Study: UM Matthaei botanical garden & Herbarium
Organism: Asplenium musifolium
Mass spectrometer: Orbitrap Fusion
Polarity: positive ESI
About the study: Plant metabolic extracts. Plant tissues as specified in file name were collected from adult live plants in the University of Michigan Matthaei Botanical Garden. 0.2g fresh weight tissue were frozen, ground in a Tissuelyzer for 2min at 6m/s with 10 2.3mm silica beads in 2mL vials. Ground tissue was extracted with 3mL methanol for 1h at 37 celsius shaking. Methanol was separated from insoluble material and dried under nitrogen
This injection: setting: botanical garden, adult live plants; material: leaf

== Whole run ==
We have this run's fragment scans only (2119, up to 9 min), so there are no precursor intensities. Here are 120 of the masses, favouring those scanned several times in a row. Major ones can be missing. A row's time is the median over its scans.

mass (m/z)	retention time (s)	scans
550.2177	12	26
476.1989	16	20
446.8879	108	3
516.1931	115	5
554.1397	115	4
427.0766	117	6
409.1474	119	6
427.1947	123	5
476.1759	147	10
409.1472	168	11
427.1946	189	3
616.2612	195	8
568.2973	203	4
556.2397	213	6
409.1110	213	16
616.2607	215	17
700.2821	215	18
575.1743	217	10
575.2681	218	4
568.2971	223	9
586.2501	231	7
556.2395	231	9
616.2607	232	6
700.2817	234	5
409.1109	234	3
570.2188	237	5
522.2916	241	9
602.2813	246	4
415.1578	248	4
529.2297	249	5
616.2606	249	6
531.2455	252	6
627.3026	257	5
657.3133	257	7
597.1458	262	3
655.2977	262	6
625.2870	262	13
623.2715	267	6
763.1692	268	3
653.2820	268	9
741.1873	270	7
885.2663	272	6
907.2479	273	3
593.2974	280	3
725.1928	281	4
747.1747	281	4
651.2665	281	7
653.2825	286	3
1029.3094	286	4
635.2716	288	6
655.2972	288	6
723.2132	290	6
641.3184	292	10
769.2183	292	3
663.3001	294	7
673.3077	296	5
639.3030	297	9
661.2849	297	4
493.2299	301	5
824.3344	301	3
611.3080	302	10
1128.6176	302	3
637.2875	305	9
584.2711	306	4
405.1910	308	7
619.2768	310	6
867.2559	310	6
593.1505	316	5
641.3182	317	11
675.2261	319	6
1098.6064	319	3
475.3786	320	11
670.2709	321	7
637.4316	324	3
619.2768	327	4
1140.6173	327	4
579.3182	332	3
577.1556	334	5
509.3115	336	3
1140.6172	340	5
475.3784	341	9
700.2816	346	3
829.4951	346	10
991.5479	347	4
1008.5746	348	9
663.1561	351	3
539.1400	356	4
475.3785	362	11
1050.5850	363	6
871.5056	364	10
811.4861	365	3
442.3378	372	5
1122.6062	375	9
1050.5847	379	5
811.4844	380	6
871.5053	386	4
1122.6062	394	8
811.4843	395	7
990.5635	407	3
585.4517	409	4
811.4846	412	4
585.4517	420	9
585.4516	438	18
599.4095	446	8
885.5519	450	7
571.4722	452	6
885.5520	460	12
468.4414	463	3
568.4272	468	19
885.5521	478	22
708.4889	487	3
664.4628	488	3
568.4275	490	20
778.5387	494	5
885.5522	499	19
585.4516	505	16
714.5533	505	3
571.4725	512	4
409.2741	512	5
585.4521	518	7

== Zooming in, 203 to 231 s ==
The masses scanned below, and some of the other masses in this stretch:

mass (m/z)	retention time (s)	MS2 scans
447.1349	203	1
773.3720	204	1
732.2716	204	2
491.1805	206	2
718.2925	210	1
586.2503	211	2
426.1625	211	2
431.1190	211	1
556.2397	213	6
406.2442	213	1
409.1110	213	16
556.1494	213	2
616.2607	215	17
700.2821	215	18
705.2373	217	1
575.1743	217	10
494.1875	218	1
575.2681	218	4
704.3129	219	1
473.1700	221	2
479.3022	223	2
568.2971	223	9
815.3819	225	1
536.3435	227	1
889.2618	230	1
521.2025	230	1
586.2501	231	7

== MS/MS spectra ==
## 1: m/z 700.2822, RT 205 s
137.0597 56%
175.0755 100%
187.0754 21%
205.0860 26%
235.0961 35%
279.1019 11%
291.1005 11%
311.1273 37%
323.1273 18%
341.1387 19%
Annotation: Putatively Pinoresinol diglucoside (C32H42O16, [M+NH4]+): COc1cc(C2OCC3C(c4ccc(OC5OC(CO)C(O)C(O)C5O)c(OC)c4)OCC23)ccc1OC1OC(CO)C(O)C(O)C1O Regioisomers cannot be ruled out by MS2. (Lignans, neolignans and related compounds > Lignan glycosides).
Fragment ions: 137.0597: C8H9O2+; 175.0755: C11H11O2+; 187.0754: C12H11O2+; 205.0860: C12H13O3+; 235.0961: C13H15O4+; 311.1273: C19H19O4+; 323.1273: C20H19O4+; 341.1387: C20H21O5+

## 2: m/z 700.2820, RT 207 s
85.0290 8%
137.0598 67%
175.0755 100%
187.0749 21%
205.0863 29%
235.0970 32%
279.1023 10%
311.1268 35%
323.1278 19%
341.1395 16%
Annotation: Neutral formula C32H42O16 ([M+NH4]+); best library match Pinoresinol diglucoside, SMILES COc1cc(C2OCC3C(c4ccc(OC5OC(CO)C(O)C(O)C5O)c(OC)c4)OCC23)ccc1OC1OC(CO)C(O)C(O)C1O. A positional isomer or stereoisomer could give the same spectrum.
Fragment ions: 85.0290: C4H5O2+; 137.0598: C8H9O2+; 175.0755: C11H11O2+; 187.0749: C12H11O2+; 205.0863: C12H13O3+; 235.0970: C13H15O4+; 323.1278: C20H19O4+; 341.1395: C20H21O5+

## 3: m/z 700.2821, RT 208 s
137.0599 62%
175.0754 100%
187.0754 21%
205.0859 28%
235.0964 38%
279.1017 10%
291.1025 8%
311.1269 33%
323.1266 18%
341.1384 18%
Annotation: Putatively Pinoresinol diglucoside (C32H42O16, [M+NH4]+): COc1cc(C2OCC3C(c4ccc(OC5OC(CO)C(O)C(O)C5O)c(OC)c4)OCC23)ccc1OC1OC(CO)C(O)C(O)C1O A positional isomer or stereoisomer could give the same spectrum. (Lignans, neolignans and related compounds > Lignan glycosides).
Fragment ions: 137.0599: C8H9O2+; 175.0754: C11H11O2+; 187.0754: C12H11O2+; 205.0859: C12H13O3+; 235.0964: C13H15O4+; 291.1025: C19H15O3+; 341.1384: C20H21O5+

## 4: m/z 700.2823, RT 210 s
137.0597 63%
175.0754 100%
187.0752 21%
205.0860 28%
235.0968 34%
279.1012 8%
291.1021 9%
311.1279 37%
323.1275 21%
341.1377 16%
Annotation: Level 2: Pinoresinol diglucoside | C32H42O16 | [M+NH4]+ | COc1cc(C2OCC3C(c4ccc(OC5OC(CO)C(O)C(O)C5O)c(OC)c4)OCC23)ccc1OC1OC(CO)C(O)C(O)C1O Regioisomers cannot be ruled out by MS2.
Fragment ions: 137.0597: C8H9O2+; 175.0754: C11H11O2+; 187.0752: C12H11O2+; 205.0860: C12H13O3+; 235.0968: C13H15O4+; 291.1021: C19H15O3+; 311.1279: C19H19O4+; 323.1275: C20H19O4+; 341.1377: C20H21O5+

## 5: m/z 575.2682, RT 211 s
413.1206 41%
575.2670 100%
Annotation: Best ion formula, uncertain: C25H44NaO13+. This ion alone may not settle the call.

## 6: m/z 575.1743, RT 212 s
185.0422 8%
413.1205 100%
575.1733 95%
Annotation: C26H32NaO13+; most likely C26H32O13 as [M+Na]+. No structure assigned. Confidence 0.72.
Fragment ions: 185.0422: C6H10NaO5+; 413.1205: C20H22NaO8+; 575.1733: precursor

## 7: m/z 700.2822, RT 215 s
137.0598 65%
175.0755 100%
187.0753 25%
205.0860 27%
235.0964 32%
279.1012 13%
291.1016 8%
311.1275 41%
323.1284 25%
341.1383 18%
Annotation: Level 2: Pinoresinol diglucoside | C32H42O16 | [M+NH4]+ | COc1cc(C2OCC3C(c4ccc(OC5OC(CO)C(O)C(O)C5O)c(OC)c4)OCC23)ccc1OC1OC(CO)C(O)C(O)C1O Isomers are not excluded.
Fragment ions: 137.0598: C8H9O2+; 175.0755: C11H11O2+; 187.0753: C12H11O2+; 205.0860: C12H13O3+; 235.0964: C13H15O4+; 291.1016: C19H15O3+; 311.1275: C19H19O4+; 323.1284: C20H19O4+; 341.1383: C20H21O5+

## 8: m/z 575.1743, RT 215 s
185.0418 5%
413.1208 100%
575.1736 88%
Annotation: Ion formula C26H32NaO13+; adduct and structure open. Confidence 0.98.
Fragment ions: 185.0418: C6H10NaO5+; 413.1208: C20H22NaO8+; 575.1736: precursor

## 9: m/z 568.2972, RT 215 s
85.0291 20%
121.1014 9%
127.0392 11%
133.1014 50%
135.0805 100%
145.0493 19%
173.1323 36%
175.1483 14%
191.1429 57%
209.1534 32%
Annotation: C25H46NO13+; most likely C25H42O13 as [M+NH4]+. No structure assigned. Confidence 0.95.
Fragment ions: 85.0291: C4H5O2+; 121.1014: C9H13+; 127.0392: C6H7O3+; 133.1014: C10H13+; 135.0805: C9H11O+; 145.0493: C6H9O4+; 173.1323: C13H17+; 175.1483: C13H19+; 191.1429: C13H19O+; 209.1534: C13H21O2+

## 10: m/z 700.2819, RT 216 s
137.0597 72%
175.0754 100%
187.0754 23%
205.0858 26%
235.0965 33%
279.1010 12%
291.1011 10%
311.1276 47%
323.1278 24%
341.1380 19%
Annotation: C32H42O16, seen as [M+NH4]+. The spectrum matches Pinoresinol diglucoside, C(O)C1OC(Oc2ccc(C3OCC4C(c5ccc(OC6OC(CO)C(O)C(O)C6O)c(OC)c5)OCC34)cc2OC)C(O)C(O)C1O (MSI level 2). No standard was run, so an isomer is possible. (Lignans, neolignans and related compounds / Lignan glycosides).
Fragment ions: 137.0597: C8H9O2+; 175.0754: C11H11O2+; 187.0754: C12H11O2+; 205.0858: C12H13O3+; 235.0965: C13H15O4+; 291.1011: C19H15O3+; 311.1276: C19H19O4+; 323.1278: C20H19O4+; 341.1380: C20H21O5+

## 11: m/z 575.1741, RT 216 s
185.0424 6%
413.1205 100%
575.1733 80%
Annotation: Ion formula C26H32NaO13+; adduct and structure open. Confidence 0.92.
Fragment ions: 185.0424: C6H10NaO5+; 413.1205: C20H22NaO8+; 575.1733: precursor

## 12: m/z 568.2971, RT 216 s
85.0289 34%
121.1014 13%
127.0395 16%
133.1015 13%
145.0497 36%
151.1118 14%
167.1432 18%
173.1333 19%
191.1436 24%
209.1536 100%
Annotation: C25H46NO13+; most likely C25H42O13 as [M+NH4]+. No structure assigned. Confidence 0.98.
Fragment ions: 85.0289: C4H5O2+; 121.1014: C9H13+; 127.0395: C6H7O3+; 133.1015: C10H13+; 145.0497: C6H9O4+; 151.1118: C10H15O+; 167.1432: C11H19O+; 173.1333: C13H17+; 191.1436: C13H19O+; 209.1536: C13H21O2+

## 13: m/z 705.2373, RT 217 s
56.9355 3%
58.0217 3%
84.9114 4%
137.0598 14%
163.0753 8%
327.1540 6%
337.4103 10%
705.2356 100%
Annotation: This mass peaks at the same time as that of scan 1, and the two masses fit one molecule, C32H42O16, as [M+NH4]+ there and [M+Na]+ here. That would make the ion C32H42NaO16+.

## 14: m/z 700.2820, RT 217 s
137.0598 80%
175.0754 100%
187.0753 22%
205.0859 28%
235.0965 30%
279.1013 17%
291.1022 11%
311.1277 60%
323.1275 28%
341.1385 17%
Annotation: [M+NH4]+ of Pinoresinol diglucoside (C32H42O16); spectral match. COc1cc(C2OCC3C(c4ccc(OC5OC(CO)C(O)C(O)C5O)c(OC)c4)OCC23)ccc1OC1OC(CO)C(O)C(O)C1O Regioisomers cannot be ruled out by MS2. (Lignan glycosides).
Fragment ions: 137.0598: C8H9O2+; 175.0754: C11H11O2+; 187.0753: C12H11O2+; 205.0859: C12H13O3+; 235.0965: C13H15O4+; 291.1022: C19H15O3+; 311.1277: C19H19O4+; 323.1275: C20H19O4+; 341.1385: C20H21O5+

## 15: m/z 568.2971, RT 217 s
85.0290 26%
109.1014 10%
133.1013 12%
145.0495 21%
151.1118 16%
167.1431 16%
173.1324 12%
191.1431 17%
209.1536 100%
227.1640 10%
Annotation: C25H46NO13+; most likely C25H42O13 as [M+NH4]+. No structure assigned. Confidence 0.99.
Fragment ions: 85.0290: C4H5O2+; 109.1014: C8H13+; 133.1013: C10H13+; 145.0495: C6H9O4+; 151.1118: C10H15O+; 167.1431: C11H19O+; 173.1324: C13H17+; 191.1431: C13H19O+; 209.1536: C13H21O2+; 227.1640: C13H23O3+

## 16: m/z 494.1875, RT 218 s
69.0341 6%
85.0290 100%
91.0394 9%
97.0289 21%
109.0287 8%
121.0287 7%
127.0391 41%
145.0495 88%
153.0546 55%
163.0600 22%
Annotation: C20H32NO13+; most likely C20H28O13 as [M+NH4]+. No structure assigned. Confidence 1.00.
Ranked candidates for C20H28O13 [M+NH4]+: COC(=O)c1ccc(OC2OC(CO)C(O)C(O)C2OC2OC(CO)C(O)C(O)C2O)cc1: 9%; COC(=O)c1ccc(OC2OC(CO)C(OC3OC(CO)C(O)C(O)C3O)C(O)C2O)cc1: 7%; COC(=O)c1ccccc1OC1OC(COC2OC(CO)C(O)C(O)C2O)C(O)C(O)C1O (in silico): 7%; COC(=O)c1ccccc1OC1OC(CO)C(O)C(O)C1OC1OC(CO)C(O)C(O)C1O: 4%; COC(=O)c1ccccc1OC1OC(CO)C(OC2OC(CO)C(O)C(O)C2O)C(O)C1O: 3%; something else: 70%
Fragment ions: 69.0341: C4H5O+; 85.0290: C4H5O2+; 91.0394: C3H7O3+; 97.0289: C5H5O2+; 109.0287: C6H5O2+; 121.0287: C7H5O2+; 127.0391: C6H7O3+; 145.0495: C6H9O4+; 153.0546: C8H9O3+; 163.0600: C6H11O5+

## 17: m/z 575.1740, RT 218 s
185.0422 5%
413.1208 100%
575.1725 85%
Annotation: C26H32NaO13+; most likely C26H32O13 as [M+Na]+. No structure assigned. Confidence 0.95.
Fragment ions: 185.0422: C6H10NaO5+; 413.1208: C20H22NaO8+; 575.1725: precursor

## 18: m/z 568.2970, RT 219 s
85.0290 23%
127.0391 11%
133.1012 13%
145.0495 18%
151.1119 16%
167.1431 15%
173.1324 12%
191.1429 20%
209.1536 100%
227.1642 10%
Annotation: C25H46NO13+; most likely C25H42O13 as [M+NH4]+. No structure assigned. Confidence 0.99.
Fragment ions: 85.0290: C4H5O2+; 127.0391: C6H7O3+; 133.1012: C10H13+; 145.0495: C6H9O4+; 151.1119: C10H15O+; 167.1431: C11H19O+; 173.1324: C13H17+; 191.1429: C13H19O+; 209.1536: C13H21O2+; 227.1642: C13H23O3+

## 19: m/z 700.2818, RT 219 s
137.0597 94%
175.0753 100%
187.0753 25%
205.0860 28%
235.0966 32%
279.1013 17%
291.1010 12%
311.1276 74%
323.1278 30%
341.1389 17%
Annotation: C32H42O16, seen as [M+NH4]+. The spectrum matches Pinoresinol diglucoside, COc1cc(C2OCC3C(c4ccc(OC5OC(CO)C(O)C(O)C5O)c(OC)c4)OCC23)ccc1OC1OC(CO)C(O)C(O)C1O (MSI level 2). Regioisomers cannot be ruled out by MS2. (Lignans, neolignans and related compounds > Lignan glycosides).
Fragment ions: 137.0597: C8H9O2+; 175.0753: C11H11O2+; 187.0753: C12H11O2+; 205.0860: C12H13O3+; 235.0966: C13H15O4+; 291.1010: C19H15O3+; 311.1276: C19H19O4+; 323.1278: C20H19O4+; 341.1389: C20H21O5+

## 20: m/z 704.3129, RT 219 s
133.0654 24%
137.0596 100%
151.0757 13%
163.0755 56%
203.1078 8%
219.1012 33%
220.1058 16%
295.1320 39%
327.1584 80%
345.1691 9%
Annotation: C32H50NO16+; most likely C32H46O16 as [M+NH4]+. No structure assigned. Confidence 0.98.
Fragment ions: 133.0654: C9H9O+; 137.0596: C8H9O2+; 151.0757: C9H11O2+; 163.0755: C10H11O2+; 219.1012: C13H15O3+; 345.1691: C20H25O5+

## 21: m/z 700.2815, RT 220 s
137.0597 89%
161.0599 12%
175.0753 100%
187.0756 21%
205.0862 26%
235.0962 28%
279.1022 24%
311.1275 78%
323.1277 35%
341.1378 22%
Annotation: [M+NH4]+ of Pinoresinol diglucoside (C32H42O16); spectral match. C(O)C1OC(Oc2ccc(C3OCC4C(c5ccc(OC6OC(CO)C(O)C(O)C6O)c(OC)c5)OCC34)cc2OC)C(O)C(O)C1O Regioisomers cannot be ruled out by MS2. Compound class: Lignans, neolignans and related compounds > Lignan glycosides.
Fragment ions: 137.0597: C8H9O2+; 175.0753: C11H11O2+; 187.0756: C12H11O2+; 205.0862: C12H13O3+; 235.0962: C13H15O4+; 311.1275: C19H19O4+; 323.1277: C20H19O4+; 341.1378: C20H21O5+

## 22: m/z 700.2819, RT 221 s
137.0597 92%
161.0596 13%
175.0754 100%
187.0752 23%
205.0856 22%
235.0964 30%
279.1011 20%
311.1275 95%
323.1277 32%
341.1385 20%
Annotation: Putatively Pinoresinol diglucoside (C32H42O16, [M+NH4]+): COc1cc(C2OCC3C(c4ccc(OC5OC(CO)C(O)C(O)C5O)c(OC)c4)OCC23)ccc1OC1OC(CO)C(O)C(O)C1O A positional isomer or stereoisomer could give the same spectrum. Class: Lignan glycosides.
Fragment ions: 137.0597: C8H9O2+; 175.0754: C11H11O2+; 187.0752: C12H11O2+; 205.0856: C12H13O3+; 235.0964: C13H15O4+; 311.1275: C19H19O4+; 323.1277: C20H19O4+; 341.1385: C20H21O5+

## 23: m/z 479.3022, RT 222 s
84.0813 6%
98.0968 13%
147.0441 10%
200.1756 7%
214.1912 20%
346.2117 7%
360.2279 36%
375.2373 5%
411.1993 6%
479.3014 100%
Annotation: C28H39N4O3+; most likely C28H38N4O3 as [M+H]+. No structure assigned. Confidence 0.97.
Ranked candidates for C28H38N4O3 [M+H]+: O=C1CC(c2ccccc2)NCCCNCCCCN(C(=O)C=Cc2ccc(O)cc2)CCCN1 (in silico): 16%; O=C1CC(c2ccccc2)NCCCNCCCCN(C(=O)C=Cc2cccc(O)c2)CCCN1 (in silico): 3%; something else: 81%
Fragment ions: 84.0813: C5H10N+; 98.0968: C6H12N+; 147.0441: C9H7O2+; 200.1756: C10H22N3O+; 214.1912: C11H24N3O+; 360.2279: C20H30N3O3+; 479.3014: precursor

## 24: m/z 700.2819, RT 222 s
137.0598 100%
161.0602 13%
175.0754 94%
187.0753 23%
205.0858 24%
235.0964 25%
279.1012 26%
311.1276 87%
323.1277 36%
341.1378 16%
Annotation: Formula C32H42O16, ion [M+NH4]+. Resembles Pinoresinol diglucoside (COc1cc(C2OCC3C(c4ccc(OC5OC(CO)C(O)C(O)C5O)c(OC)c4)OCC23)ccc1OC1OC(CO)C(O)C(O)C1O) but not peak for peak; possibly an isomer. Class: Lignans, neolignans and related compounds > Lignan glycosides.
Fragment ions: 137.0598: C8H9O2+; 175.0754: C11H11O2+; 187.0753: C12H11O2+; 205.0858: C12H13O3+; 235.0964: C13H15O4+; 311.1276: C19H19O4+; 323.1277: C20H19O4+; 341.1378: C20H21O5+

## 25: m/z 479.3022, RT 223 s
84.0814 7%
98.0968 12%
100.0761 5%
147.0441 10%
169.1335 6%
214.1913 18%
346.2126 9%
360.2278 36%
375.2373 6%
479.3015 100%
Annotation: C28H39N4O3+; most likely C28H38N4O3 as [M+H]+. No structure assigned. Confidence 0.96.
Ranked candidates for C28H38N4O3 [M+H]+: O=C1CC(c2ccccc2)NCCCNCCCCN(C(=O)C=Cc2ccc(O)cc2)CCCN1 (in silico): 16%; O=C1CC(c2ccccc2)NCCCNCCCCN(C(=O)C=Cc2cccc(O)c2)CCCN1 (in silico): 3%; something else: 81%
Fragment ions: 84.0814: C5H10N+; 98.0968: C6H12N+; 100.0761: C5H10NO+; 147.0441: C9H7O2+; 169.1335: C9H17N2O+; 214.1913: C11H24N3O+; 346.2126: C19H28N3O3+; 360.2278: C20H30N3O3+; 479.3015: precursor

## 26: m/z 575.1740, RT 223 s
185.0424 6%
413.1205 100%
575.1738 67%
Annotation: Ion formula C26H32NaO13+; adduct and structure open. Confidence 0.95.
Fragment ions: 185.0424: C6H10NaO5+; 413.1205: C20H22NaO8+; 575.1738: precursor

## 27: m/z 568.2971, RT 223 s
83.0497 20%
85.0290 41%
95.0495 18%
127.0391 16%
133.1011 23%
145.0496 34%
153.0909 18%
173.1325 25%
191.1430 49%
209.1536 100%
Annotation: C25H46NO13+; most likely C25H42O13 as [M+NH4]+. No structure assigned. Confidence 0.99.
Fragment ions: 83.0497: C5H7O+; 85.0290: C4H5O2+; 95.0495: C6H7O+; 127.0391: C6H7O3+; 133.1011: C10H13+; 145.0496: C6H9O4+; 153.0909: C9H13O2+; 173.1325: C13H17+; 191.1430: C13H19O+; 209.1536: C13H21O2+

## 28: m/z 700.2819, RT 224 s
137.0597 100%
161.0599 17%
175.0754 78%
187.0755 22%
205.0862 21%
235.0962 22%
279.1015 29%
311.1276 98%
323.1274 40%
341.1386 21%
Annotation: Formula C32H42O16, ion [M+NH4]+. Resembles Pinoresinol diglucoside (COc1cc(C2OCC3C(c4ccc(OC5OC(CO)C(O)C(O)C5O)c(OC)c4)OCC23)ccc1OC1OC(CO)C(O)C(O)C1O) but not peak for peak; possibly an isomer.
Fragment ions: 137.0597: C8H9O2+; 175.0754: C11H11O2+; 187.0755: C12H11O2+; 205.0862: C12H13O3+; 235.0962: C13H15O4+; 311.1276: C19H19O4+; 323.1274: C20H19O4+; 341.1386: C20H21O5+

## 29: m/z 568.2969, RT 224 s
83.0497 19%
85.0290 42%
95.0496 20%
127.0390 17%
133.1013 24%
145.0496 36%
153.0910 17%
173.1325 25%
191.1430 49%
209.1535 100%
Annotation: C25H46NO13+; most likely C25H42O13 as [M+NH4]+. No structure assigned. Confidence 0.99.
Fragment ions: 83.0497: C5H7O+; 85.0290: C4H5O2+; 95.0496: C6H7O+; 127.0390: C6H7O3+; 133.1013: C10H13+; 145.0496: C6H9O4+; 153.0910: C9H13O2+; 173.1325: C13H17+; 191.1430: C13H19O+; 209.1535: C13H21O2+

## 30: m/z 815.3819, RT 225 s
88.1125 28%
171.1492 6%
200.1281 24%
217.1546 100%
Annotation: Low-mass fragments fit 171.1492 C9H19N2O+, 88.1125 C5H14N+. No formula scored well. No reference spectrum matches.

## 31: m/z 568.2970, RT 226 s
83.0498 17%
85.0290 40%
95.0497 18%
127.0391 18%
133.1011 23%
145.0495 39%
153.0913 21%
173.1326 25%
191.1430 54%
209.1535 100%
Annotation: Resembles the [M+NH4]+ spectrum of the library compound (CC(C=CC1(O)C(C)CC(=O)CC1(C)C)OC1OC(COC2OCC(O)C(O)C2O)C(O)C(O)C1O, m/z 538.2858); the precursor differs by +CH2O. Formula C25H42O13, [M+NH4]+. The link is tentative.
Fragment ions: 83.0498: C5H7O+; 85.0290: C4H5O2+; 95.0497: C6H7O+; 127.0391: C6H7O3+; 133.1011: C10H13+; 145.0495: C6H9O4+; 153.0913: C9H13O2+; 173.1326: C13H17+; 191.1430: C13H19O+; 209.1535: C13H21O2+

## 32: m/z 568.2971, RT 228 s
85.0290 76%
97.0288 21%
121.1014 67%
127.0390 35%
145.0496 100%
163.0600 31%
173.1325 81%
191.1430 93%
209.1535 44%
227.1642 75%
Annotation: C25H46NO13+; most likely C25H42O13 as [M+NH4]+. No structure assigned. Confidence 0.99.
Fragment ions: 85.0290: C4H5O2+; 97.0288: C5H5O2+; 121.1014: C9H13+; 127.0390: C6H7O3+; 145.0496: C6H9O4+; 163.0600: C6H11O5+; 173.1325: C13H17+; 191.1430: C13H19O+; 209.1535: C13H21O2+; 227.1642: C13H23O3+

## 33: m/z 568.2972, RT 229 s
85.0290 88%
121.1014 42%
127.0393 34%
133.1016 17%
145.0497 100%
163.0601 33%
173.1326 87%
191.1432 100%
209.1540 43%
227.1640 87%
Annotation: C25H46NO13+; most likely C25H42O13 as [M+NH4]+. No structure assigned. Confidence 0.99.
Fragment ions: 85.0290: C4H5O2+; 121.1014: C9H13+; 127.0393: C6H7O3+; 133.1016: C10H13+; 145.0497: C6H9O4+; 163.0601: C6H11O5+; 173.1326: C13H17+; 191.1432: C13H19O+; 209.1540: C13H21O2+; 227.1640: C13H23O3+

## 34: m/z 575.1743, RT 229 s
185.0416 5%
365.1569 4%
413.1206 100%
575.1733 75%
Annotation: Ion formula C26H32NaO13+; adduct and structure open. Confidence 0.93.
Fragment ions: 185.0416: C6H10NaO5+; 365.1569: C17H26NaO7+; 413.1206: C20H22NaO8+; 575.1733: precursor

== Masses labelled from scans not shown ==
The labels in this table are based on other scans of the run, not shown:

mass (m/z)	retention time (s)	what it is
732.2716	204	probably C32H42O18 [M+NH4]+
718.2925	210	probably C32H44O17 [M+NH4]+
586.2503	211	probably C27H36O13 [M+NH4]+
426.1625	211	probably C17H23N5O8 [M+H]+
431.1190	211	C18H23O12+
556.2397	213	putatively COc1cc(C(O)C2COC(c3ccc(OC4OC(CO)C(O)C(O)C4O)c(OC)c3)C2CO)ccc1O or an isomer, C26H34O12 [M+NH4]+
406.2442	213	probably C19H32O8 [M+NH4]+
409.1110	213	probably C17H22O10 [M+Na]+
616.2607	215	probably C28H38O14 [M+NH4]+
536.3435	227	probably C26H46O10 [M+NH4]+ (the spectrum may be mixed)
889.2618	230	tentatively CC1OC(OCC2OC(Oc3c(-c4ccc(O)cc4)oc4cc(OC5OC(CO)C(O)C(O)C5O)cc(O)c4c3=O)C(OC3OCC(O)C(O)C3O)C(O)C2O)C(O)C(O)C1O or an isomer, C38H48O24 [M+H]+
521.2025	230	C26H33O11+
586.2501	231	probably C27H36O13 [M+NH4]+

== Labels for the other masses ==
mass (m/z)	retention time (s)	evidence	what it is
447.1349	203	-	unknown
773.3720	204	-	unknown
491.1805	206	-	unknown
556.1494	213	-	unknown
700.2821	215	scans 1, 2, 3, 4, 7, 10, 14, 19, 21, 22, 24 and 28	putatively Pinoresinol diglucoside or an isomer, C32H42O16 [M+NH4]+
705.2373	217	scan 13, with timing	probably [M+Na]+ of the molecule that gives 700.2821 (putatively Pinoresinol diglucoside or an isomer)
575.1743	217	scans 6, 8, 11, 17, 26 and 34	probably C26H32O13 [M+Na]+
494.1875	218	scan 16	probably C20H28O13 [M+NH4]+
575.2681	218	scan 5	tentatively C25H44NaO13+
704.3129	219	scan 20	probably C32H46O16 [M+NH4]+
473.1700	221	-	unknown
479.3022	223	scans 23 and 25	probably C28H38N4O3 [M+H]+
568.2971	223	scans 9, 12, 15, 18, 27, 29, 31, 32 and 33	probably C25H42O13 [M+NH4]+
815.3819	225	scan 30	unknown

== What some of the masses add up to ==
- At 215 s, 2 masses probably come from one molecule, putatively Pinoresinol diglucoside or an isomer (C32H42O16): 700.2821 [M+NH4]+ and 705.2373 [M+Na]+.